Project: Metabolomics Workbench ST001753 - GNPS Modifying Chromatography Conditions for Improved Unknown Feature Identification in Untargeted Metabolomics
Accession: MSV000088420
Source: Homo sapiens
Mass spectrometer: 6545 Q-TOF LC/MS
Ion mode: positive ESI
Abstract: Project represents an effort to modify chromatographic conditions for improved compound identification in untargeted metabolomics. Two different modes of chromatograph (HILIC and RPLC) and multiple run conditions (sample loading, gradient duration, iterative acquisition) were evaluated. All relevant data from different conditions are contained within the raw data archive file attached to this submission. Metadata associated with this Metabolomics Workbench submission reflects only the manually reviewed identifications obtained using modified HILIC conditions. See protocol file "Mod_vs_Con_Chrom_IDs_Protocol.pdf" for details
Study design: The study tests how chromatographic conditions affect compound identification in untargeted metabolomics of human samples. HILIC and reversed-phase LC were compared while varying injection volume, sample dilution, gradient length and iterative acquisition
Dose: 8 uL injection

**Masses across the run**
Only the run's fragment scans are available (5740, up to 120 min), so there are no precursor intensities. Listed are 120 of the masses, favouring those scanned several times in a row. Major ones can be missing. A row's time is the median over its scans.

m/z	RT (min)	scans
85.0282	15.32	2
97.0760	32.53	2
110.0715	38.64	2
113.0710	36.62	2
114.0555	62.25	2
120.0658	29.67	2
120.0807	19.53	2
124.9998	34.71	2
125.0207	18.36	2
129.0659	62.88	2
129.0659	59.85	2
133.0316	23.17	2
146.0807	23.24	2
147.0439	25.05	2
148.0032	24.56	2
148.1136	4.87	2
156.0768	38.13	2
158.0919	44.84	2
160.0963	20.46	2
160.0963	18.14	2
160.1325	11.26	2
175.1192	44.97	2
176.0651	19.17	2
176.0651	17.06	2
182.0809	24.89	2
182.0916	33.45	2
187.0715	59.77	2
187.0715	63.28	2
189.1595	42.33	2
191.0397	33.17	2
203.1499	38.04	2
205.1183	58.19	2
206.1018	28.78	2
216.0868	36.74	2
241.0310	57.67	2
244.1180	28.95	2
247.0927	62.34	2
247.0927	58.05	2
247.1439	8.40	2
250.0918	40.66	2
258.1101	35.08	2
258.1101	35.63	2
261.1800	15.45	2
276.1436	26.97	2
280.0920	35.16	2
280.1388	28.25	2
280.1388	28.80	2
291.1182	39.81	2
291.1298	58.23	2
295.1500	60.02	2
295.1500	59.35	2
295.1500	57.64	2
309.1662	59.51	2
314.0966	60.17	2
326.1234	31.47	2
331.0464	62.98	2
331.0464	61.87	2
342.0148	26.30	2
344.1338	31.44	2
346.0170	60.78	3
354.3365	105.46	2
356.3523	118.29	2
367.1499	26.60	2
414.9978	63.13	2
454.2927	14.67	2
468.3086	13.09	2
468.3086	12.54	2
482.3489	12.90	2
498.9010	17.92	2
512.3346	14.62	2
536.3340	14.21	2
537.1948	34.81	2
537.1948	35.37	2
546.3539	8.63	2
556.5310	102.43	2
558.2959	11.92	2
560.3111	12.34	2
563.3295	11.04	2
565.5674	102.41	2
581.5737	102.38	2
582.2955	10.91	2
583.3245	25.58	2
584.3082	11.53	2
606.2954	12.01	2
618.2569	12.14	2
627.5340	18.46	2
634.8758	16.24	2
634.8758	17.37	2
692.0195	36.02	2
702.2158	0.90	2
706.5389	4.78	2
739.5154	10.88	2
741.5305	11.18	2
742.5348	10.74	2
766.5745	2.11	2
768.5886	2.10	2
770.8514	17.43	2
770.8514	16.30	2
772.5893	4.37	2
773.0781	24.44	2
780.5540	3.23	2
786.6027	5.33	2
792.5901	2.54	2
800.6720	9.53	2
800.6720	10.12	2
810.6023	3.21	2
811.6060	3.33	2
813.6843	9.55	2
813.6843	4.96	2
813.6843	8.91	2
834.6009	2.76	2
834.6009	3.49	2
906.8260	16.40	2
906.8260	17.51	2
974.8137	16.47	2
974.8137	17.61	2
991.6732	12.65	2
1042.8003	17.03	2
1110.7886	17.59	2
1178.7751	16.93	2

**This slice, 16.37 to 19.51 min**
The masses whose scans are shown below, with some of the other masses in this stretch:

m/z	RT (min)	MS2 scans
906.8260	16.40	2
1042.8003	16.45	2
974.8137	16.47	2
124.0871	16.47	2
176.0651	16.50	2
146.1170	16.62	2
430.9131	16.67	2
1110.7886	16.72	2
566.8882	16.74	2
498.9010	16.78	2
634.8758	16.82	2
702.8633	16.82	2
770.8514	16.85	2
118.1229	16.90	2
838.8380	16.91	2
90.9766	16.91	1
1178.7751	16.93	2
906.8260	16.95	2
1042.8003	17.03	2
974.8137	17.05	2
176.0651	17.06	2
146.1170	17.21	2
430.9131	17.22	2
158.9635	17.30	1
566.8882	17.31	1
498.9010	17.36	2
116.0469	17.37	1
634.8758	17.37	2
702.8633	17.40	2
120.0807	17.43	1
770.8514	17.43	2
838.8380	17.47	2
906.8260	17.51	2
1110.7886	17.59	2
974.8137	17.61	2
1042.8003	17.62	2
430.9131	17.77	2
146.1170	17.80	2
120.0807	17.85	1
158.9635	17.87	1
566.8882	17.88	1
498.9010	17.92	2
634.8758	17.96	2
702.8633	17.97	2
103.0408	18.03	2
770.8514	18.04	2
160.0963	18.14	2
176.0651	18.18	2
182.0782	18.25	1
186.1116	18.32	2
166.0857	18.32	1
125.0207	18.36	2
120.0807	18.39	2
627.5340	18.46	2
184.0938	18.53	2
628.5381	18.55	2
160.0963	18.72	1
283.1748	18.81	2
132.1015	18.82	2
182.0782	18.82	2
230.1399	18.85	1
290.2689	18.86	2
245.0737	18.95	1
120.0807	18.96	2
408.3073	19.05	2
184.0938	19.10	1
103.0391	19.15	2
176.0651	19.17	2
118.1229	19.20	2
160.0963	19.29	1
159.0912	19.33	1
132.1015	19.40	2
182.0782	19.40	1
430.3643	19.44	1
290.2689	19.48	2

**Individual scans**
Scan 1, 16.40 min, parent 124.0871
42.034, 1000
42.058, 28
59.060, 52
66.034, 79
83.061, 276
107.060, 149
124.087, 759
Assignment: Ion formula C6H10N3+; adduct and structure open.
Fragment ions: 124.087 = C6H10N3+ (precursor); 107.060 = C6H7N2+; 83.061 = C4H7N2+; 66.034 = C4H4N+; 59.060 = C2H7N2+; 42.034 = C2H4N+

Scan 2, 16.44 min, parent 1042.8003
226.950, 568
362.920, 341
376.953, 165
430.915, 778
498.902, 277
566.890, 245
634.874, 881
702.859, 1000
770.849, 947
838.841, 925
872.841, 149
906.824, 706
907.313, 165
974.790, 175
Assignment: Likely salt cluster ion.

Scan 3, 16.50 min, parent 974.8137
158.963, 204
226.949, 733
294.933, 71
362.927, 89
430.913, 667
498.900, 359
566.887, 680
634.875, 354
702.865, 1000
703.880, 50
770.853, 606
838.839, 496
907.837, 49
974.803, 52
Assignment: Likely salt cluster ion.

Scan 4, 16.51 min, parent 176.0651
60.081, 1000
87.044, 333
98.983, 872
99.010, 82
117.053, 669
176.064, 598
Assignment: Unassigned.

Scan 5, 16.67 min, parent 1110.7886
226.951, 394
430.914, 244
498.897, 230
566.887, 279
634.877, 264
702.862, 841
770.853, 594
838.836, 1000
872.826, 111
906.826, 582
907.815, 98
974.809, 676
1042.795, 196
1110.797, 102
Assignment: Likely salt cluster ion.

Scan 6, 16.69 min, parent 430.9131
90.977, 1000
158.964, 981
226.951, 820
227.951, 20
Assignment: Likely salt cluster ion.

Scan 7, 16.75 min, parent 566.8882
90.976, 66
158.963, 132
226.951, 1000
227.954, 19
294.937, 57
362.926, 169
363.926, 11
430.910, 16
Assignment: Likely salt cluster ion.

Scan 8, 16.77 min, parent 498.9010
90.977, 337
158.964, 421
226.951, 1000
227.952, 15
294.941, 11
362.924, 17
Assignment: Likely salt cluster ion.

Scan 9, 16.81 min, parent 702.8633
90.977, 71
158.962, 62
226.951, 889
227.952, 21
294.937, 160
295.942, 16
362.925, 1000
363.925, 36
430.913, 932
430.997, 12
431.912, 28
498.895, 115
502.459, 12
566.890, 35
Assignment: Likely salt cluster ion.

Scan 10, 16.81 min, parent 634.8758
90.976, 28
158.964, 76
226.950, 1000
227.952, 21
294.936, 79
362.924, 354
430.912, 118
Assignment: Likely salt cluster ion.

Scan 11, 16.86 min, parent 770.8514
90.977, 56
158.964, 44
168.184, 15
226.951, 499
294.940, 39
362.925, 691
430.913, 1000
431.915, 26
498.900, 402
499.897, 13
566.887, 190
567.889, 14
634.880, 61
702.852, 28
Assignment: Likely salt cluster ion.

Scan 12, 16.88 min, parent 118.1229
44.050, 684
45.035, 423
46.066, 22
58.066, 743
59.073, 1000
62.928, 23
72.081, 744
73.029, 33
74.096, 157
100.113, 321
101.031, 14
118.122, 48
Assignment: [M+H]+ of C6H15NO, probably N,N-Diethylethanolamine, CCN(CC)CCO. Class: Organonitrogen compounds.
Possible structures for C6H15NO [M+H]+ (probability): N,N-Diethylethanolamine, CCN(CC)CCO, p=0.80; not listed, p=0.20
Fragment ions: 118.122 = C6H16NO+ (precursor); 100.113 = C6H14N+; 74.096 = C4H12N+; 72.081 = C4H10N+; 58.066 = C3H8N+

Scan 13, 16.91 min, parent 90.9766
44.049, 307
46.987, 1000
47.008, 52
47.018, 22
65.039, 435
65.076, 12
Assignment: Losses from the precursor: CO2 to 46.987.

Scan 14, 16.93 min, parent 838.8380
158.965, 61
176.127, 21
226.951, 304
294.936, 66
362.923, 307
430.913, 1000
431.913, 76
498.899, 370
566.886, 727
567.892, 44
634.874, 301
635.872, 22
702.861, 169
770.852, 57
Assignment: Likely salt cluster ion.

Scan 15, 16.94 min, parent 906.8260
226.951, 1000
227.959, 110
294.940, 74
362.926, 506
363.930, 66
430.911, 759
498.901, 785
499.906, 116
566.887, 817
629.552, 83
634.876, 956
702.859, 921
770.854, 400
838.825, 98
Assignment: Likely salt cluster ion.

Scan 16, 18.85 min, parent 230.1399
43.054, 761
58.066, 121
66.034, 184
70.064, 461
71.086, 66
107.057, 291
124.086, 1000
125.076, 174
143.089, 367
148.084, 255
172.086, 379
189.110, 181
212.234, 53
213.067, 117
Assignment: Tentative formulas, best first: C12H16N5+ 0.34. Fragments with one fitting formula: 172.086 C10H10N3+, 124.086 C6H10N3+, 71.086 C5H11+, 70.064 C4H8N+, 66.034 C4H4N+, 43.054 C3H7+. Commonly read as 70.064 (proline immonium), though other structures fit.

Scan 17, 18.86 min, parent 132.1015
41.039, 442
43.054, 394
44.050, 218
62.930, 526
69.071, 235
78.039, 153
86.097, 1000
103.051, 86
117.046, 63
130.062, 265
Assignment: [M+H]+ of C6H13NO2; a weak lead is Leucine, CC(C)CC(N)C(=O)O or something close to it. Class: Carboxylic acids and derivatives.
Fragment ions: 86.097 = C5H12N+; 44.050 = C2H6N+; 43.054 = C3H7+; 41.039 = C3H5+

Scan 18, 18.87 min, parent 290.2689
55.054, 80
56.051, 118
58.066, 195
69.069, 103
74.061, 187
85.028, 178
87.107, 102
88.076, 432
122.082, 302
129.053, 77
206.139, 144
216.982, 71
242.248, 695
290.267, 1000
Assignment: Ion formula probably C16H36NO3+.
Possible structures for C16H32O3 [M+NH4]+ (probability): 16-hydroxypalmitic acid, O=C(O)CCCCCCCCCCCCCCCO, p=0.10; not listed, p=0.90
Fragment ions: 290.267 = C16H36NO3+ (precursor); 242.248 = C15H32NO+; 88.076 = C4H10NO+; 85.028 = C4H5O2+; 74.061 = C3H8NO+; 69.069 = C5H9+; 58.066 = C3H8N+; 55.054 = C4H7+

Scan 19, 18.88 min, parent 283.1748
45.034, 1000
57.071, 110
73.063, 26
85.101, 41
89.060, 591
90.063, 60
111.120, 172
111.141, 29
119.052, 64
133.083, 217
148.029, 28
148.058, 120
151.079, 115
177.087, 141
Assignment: [M+H]+ of C12H26O7; best candidate, uncertain: Hexaethylene glycol, OCCOCCOCCOCCOCCOCCO. Class: Organooxygen compounds. A better scan would help confirm this.
Possible structures for C12H26O7 [M+H]+ (probability): Hexaethylene glycol, OCCOCCOCCOCCOCCOCCO, p=0.67; not listed, p=0.33
Fragment ions: 89.060 = C4H9O2+; 85.101 = C6H13+; 45.034 = C2H5O+

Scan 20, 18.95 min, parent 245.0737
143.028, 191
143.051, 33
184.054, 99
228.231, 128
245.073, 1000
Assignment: Ion formula probably C7H14N2NaO6+. A better scan would help confirm this.

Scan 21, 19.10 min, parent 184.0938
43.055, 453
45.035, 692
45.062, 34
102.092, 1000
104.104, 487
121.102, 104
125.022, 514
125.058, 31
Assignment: Ion formula C7H15NNaO3+; adduct and structure open. This ion alone may not settle the call.

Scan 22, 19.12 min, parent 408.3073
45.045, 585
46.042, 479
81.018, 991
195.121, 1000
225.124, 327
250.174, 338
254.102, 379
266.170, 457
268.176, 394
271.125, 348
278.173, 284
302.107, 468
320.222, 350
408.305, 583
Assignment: Unknown.

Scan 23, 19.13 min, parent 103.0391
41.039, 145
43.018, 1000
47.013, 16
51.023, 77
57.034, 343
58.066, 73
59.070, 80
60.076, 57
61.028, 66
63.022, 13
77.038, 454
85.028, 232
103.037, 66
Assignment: [M+H]+ of C4H6O3; best candidate, uncertain: Acetoacetic acid, CC(=O)CC(=O)O.
Possible structures for C4H6O3 [M+H]+ (probability): Acetoacetic acid, CC(=O)CC(=O)O, p=0.60; not listed, p=0.40
Fragment ions: 85.028 = C4H5O2+; 61.028 = C2H5O2+; 57.034 = C3H5O+; 43.018 = C2H3O+; 41.039 = C3H5+

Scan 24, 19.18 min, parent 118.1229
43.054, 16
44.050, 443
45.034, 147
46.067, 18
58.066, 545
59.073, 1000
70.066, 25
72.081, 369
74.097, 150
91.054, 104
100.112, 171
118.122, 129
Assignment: [M+H]+ of C6H15NO, probably N,N-Diethylethanolamine, CCN(CC)CCO. Class: Organonitrogen compounds.
Possible structures for C6H15NO [M+H]+ (probability): N,N-Diethylethanolamine, CCN(CC)CCO, p=0.80; not listed, p=0.20
Fragment ions: 118.122 = C6H16NO+ (precursor); 100.112 = C6H14N+; 74.097 = C4H12N+; 72.081 = C4H10N+; 58.066 = C3H8N+; 45.034 = C2H5O+; 44.050 = C2H6N+

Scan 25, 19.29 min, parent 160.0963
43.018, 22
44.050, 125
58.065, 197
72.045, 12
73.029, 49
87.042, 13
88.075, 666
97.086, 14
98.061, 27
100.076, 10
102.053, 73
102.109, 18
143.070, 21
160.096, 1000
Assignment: [M+H]+ of C7H13NO3, probably Betonicine, C[N+]1(C)CC(O)CC1C(=O)[O-].
Possible structures (probability): Betonicine, C[N+]1(C)CC(O)CC1C(=O)[O-] as [M+H]+, p=0.85; 4-methyl-1,4-oxazepane-6-carboxylic acid, CN1CCOCC(C(=O)O)C1 as [M+H]+, p=0.05; 4-hydroxy-1,1-dimethyl-3-pyrrolidin-1-iumcarboxylic acid, C[N+]1(C)CC(O)C(C(=O)O)C1 as [M]+, p=0.04; not listed, p=0.06
Fragment ions: 160.096 = C7H14NO3+ (precursor); 98.061 = C5H8NO+; 88.075 = C4H10NO+; 73.029 = C3H5O2+; 58.065 = C3H8N+ dimethyliminium; 44.050 = C2H6N+

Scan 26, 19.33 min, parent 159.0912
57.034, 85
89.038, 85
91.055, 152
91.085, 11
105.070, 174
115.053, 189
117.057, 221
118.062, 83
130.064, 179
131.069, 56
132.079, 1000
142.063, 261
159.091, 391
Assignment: Ion formula C10H11N2+; adduct and structure open. A better scan would help confirm this.

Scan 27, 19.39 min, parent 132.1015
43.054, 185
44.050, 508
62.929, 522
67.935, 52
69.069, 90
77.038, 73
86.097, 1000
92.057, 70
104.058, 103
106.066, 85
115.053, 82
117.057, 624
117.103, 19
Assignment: Likely Leucine, CC(C)CC(N)C(=O)O or a close isomer (C6H13NO2, [M+H]+). Class: Carboxylic acids and derivatives.
Fragment ions: 86.097 = C5H12N+; 69.069 = C5H9+; 44.050 = C2H6N+; 43.054 = C3H7+

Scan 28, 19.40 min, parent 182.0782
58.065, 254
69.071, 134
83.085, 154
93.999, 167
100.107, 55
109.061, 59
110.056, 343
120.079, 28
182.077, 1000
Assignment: Ion formula probably C7H13NNaO3+. A better scan would help confirm this.

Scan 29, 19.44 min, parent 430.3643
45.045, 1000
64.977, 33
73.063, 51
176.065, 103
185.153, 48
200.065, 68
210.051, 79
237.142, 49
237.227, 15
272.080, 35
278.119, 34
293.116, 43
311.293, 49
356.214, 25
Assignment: Tentative formulas, best first: C23H48N3O4+ 0.56. Top candidate: [M+H]+ of C23H47N3O4. Under C23H48N3O4+: assigned ions: 185.153 C11H21O2+, 176.065 C5H10N3O4+.

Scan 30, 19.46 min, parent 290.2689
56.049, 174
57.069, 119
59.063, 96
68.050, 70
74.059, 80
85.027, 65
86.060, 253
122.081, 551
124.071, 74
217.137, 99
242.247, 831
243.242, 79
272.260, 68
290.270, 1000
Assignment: [M+H]+ of C16H35NO3; a weak lead is N,N-bis(2-hydroxyethyl)dodecan-1-amine oxide, CCCCCCCCCCCC[N+]([O-])(CCO)CCO or something close to it. Class: Organonitrogen compounds. A better scan would help confirm this.
Fragment ions: 290.270 = C16H36NO3+ (precursor); 242.247 = C15H32NO+; 122.081 = C4H12NO3+; 86.060 = C4H8NO+; 68.050 = C4H6N+; 56.049 = C3H6N+

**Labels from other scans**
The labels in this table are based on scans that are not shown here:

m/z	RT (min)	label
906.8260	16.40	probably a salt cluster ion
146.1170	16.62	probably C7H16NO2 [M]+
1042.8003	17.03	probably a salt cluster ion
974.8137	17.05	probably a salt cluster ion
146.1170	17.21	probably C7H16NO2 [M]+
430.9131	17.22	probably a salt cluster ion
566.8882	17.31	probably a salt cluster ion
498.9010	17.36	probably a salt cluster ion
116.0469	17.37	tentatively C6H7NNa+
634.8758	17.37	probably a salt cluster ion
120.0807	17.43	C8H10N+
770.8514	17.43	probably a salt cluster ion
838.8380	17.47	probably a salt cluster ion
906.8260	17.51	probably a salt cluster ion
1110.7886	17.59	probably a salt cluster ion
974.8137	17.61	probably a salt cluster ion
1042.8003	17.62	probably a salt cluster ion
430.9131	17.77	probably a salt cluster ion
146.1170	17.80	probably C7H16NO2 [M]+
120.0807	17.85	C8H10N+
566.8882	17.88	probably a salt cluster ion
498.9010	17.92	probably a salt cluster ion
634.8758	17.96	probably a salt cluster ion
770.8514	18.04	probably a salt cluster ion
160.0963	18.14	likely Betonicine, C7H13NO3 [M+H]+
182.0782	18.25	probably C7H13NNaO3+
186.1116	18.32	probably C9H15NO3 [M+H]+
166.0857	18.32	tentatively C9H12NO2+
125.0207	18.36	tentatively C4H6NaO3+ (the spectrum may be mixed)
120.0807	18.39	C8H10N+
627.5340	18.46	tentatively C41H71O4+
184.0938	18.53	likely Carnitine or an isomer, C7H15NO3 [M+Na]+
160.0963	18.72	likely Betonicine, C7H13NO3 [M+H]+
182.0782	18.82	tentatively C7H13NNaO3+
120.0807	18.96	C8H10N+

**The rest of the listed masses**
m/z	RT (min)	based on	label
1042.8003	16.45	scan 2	probably a salt cluster ion
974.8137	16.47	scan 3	probably a salt cluster ion
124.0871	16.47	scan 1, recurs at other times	C6H10N3+ (perhaps background, or a peak's tail)
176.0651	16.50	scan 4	unassigned
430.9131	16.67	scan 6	probably a salt cluster ion
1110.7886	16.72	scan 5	probably a salt cluster ion
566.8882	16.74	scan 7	probably a salt cluster ion
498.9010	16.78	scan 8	probably a salt cluster ion
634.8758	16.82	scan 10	probably a salt cluster ion
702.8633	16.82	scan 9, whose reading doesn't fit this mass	unassigned
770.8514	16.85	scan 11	probably a salt cluster ion
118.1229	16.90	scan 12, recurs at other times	likely N,N-Diethylethanolamine, C6H15NO [M+H]+, usually a lab contaminant (perhaps background, or a peak's tail)
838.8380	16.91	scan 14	probably a salt cluster ion
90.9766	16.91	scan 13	unassigned
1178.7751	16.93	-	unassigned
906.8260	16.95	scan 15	probably a salt cluster ion
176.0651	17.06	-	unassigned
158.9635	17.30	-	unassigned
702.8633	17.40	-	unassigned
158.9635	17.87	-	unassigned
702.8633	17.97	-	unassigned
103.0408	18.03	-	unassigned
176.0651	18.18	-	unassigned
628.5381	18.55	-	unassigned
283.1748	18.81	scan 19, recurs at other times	tentatively Hexaethylene glycol, C12H26O7 [M+H]+, usually a lab contaminant (perhaps background, or a peak's tail)
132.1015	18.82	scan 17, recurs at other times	tentatively Leucine or an isomer, C6H13NO2 [M+H]+ (perhaps background, or a peak's tail)
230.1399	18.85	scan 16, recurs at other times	unassigned (perhaps background, or a peak's tail)
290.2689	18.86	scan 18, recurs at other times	tentatively C16H36NO3+ (perhaps background, or a peak's tail)
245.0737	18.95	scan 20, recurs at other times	tentatively C7H14N2NaO6+ (perhaps background, or a peak's tail)
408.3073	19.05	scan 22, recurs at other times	unassigned (perhaps background, or a peak's tail)
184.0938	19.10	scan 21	probably C7H15NNaO3+
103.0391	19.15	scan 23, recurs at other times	tentatively Acetoacetic acid, C4H6O3 [M+H]+ (perhaps background, or a peak's tail)
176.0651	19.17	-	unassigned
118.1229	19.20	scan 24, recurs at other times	likely N,N-Diethylethanolamine, C6H15NO [M+H]+, usually a lab contaminant (perhaps background, or a peak's tail)
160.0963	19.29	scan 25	likely Betonicine, C7H13NO3 [M+H]+
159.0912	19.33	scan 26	probably C10H11N2+
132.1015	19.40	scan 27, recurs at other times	likely Leucine or an isomer, C6H13NO2 [M+H]+ (perhaps background, or a peak's tail)
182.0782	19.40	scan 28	tentatively C7H13NNaO3+
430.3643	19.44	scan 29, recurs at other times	unassigned (perhaps background, or a peak's tail)
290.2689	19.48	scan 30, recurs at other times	tentatively N,N-bis(2-hydroxyethyl)dodecan-1-amine oxide or an isomer, C16H35NO3 [M+H]+, usually a lab contaminant (perhaps background, or a peak's tail)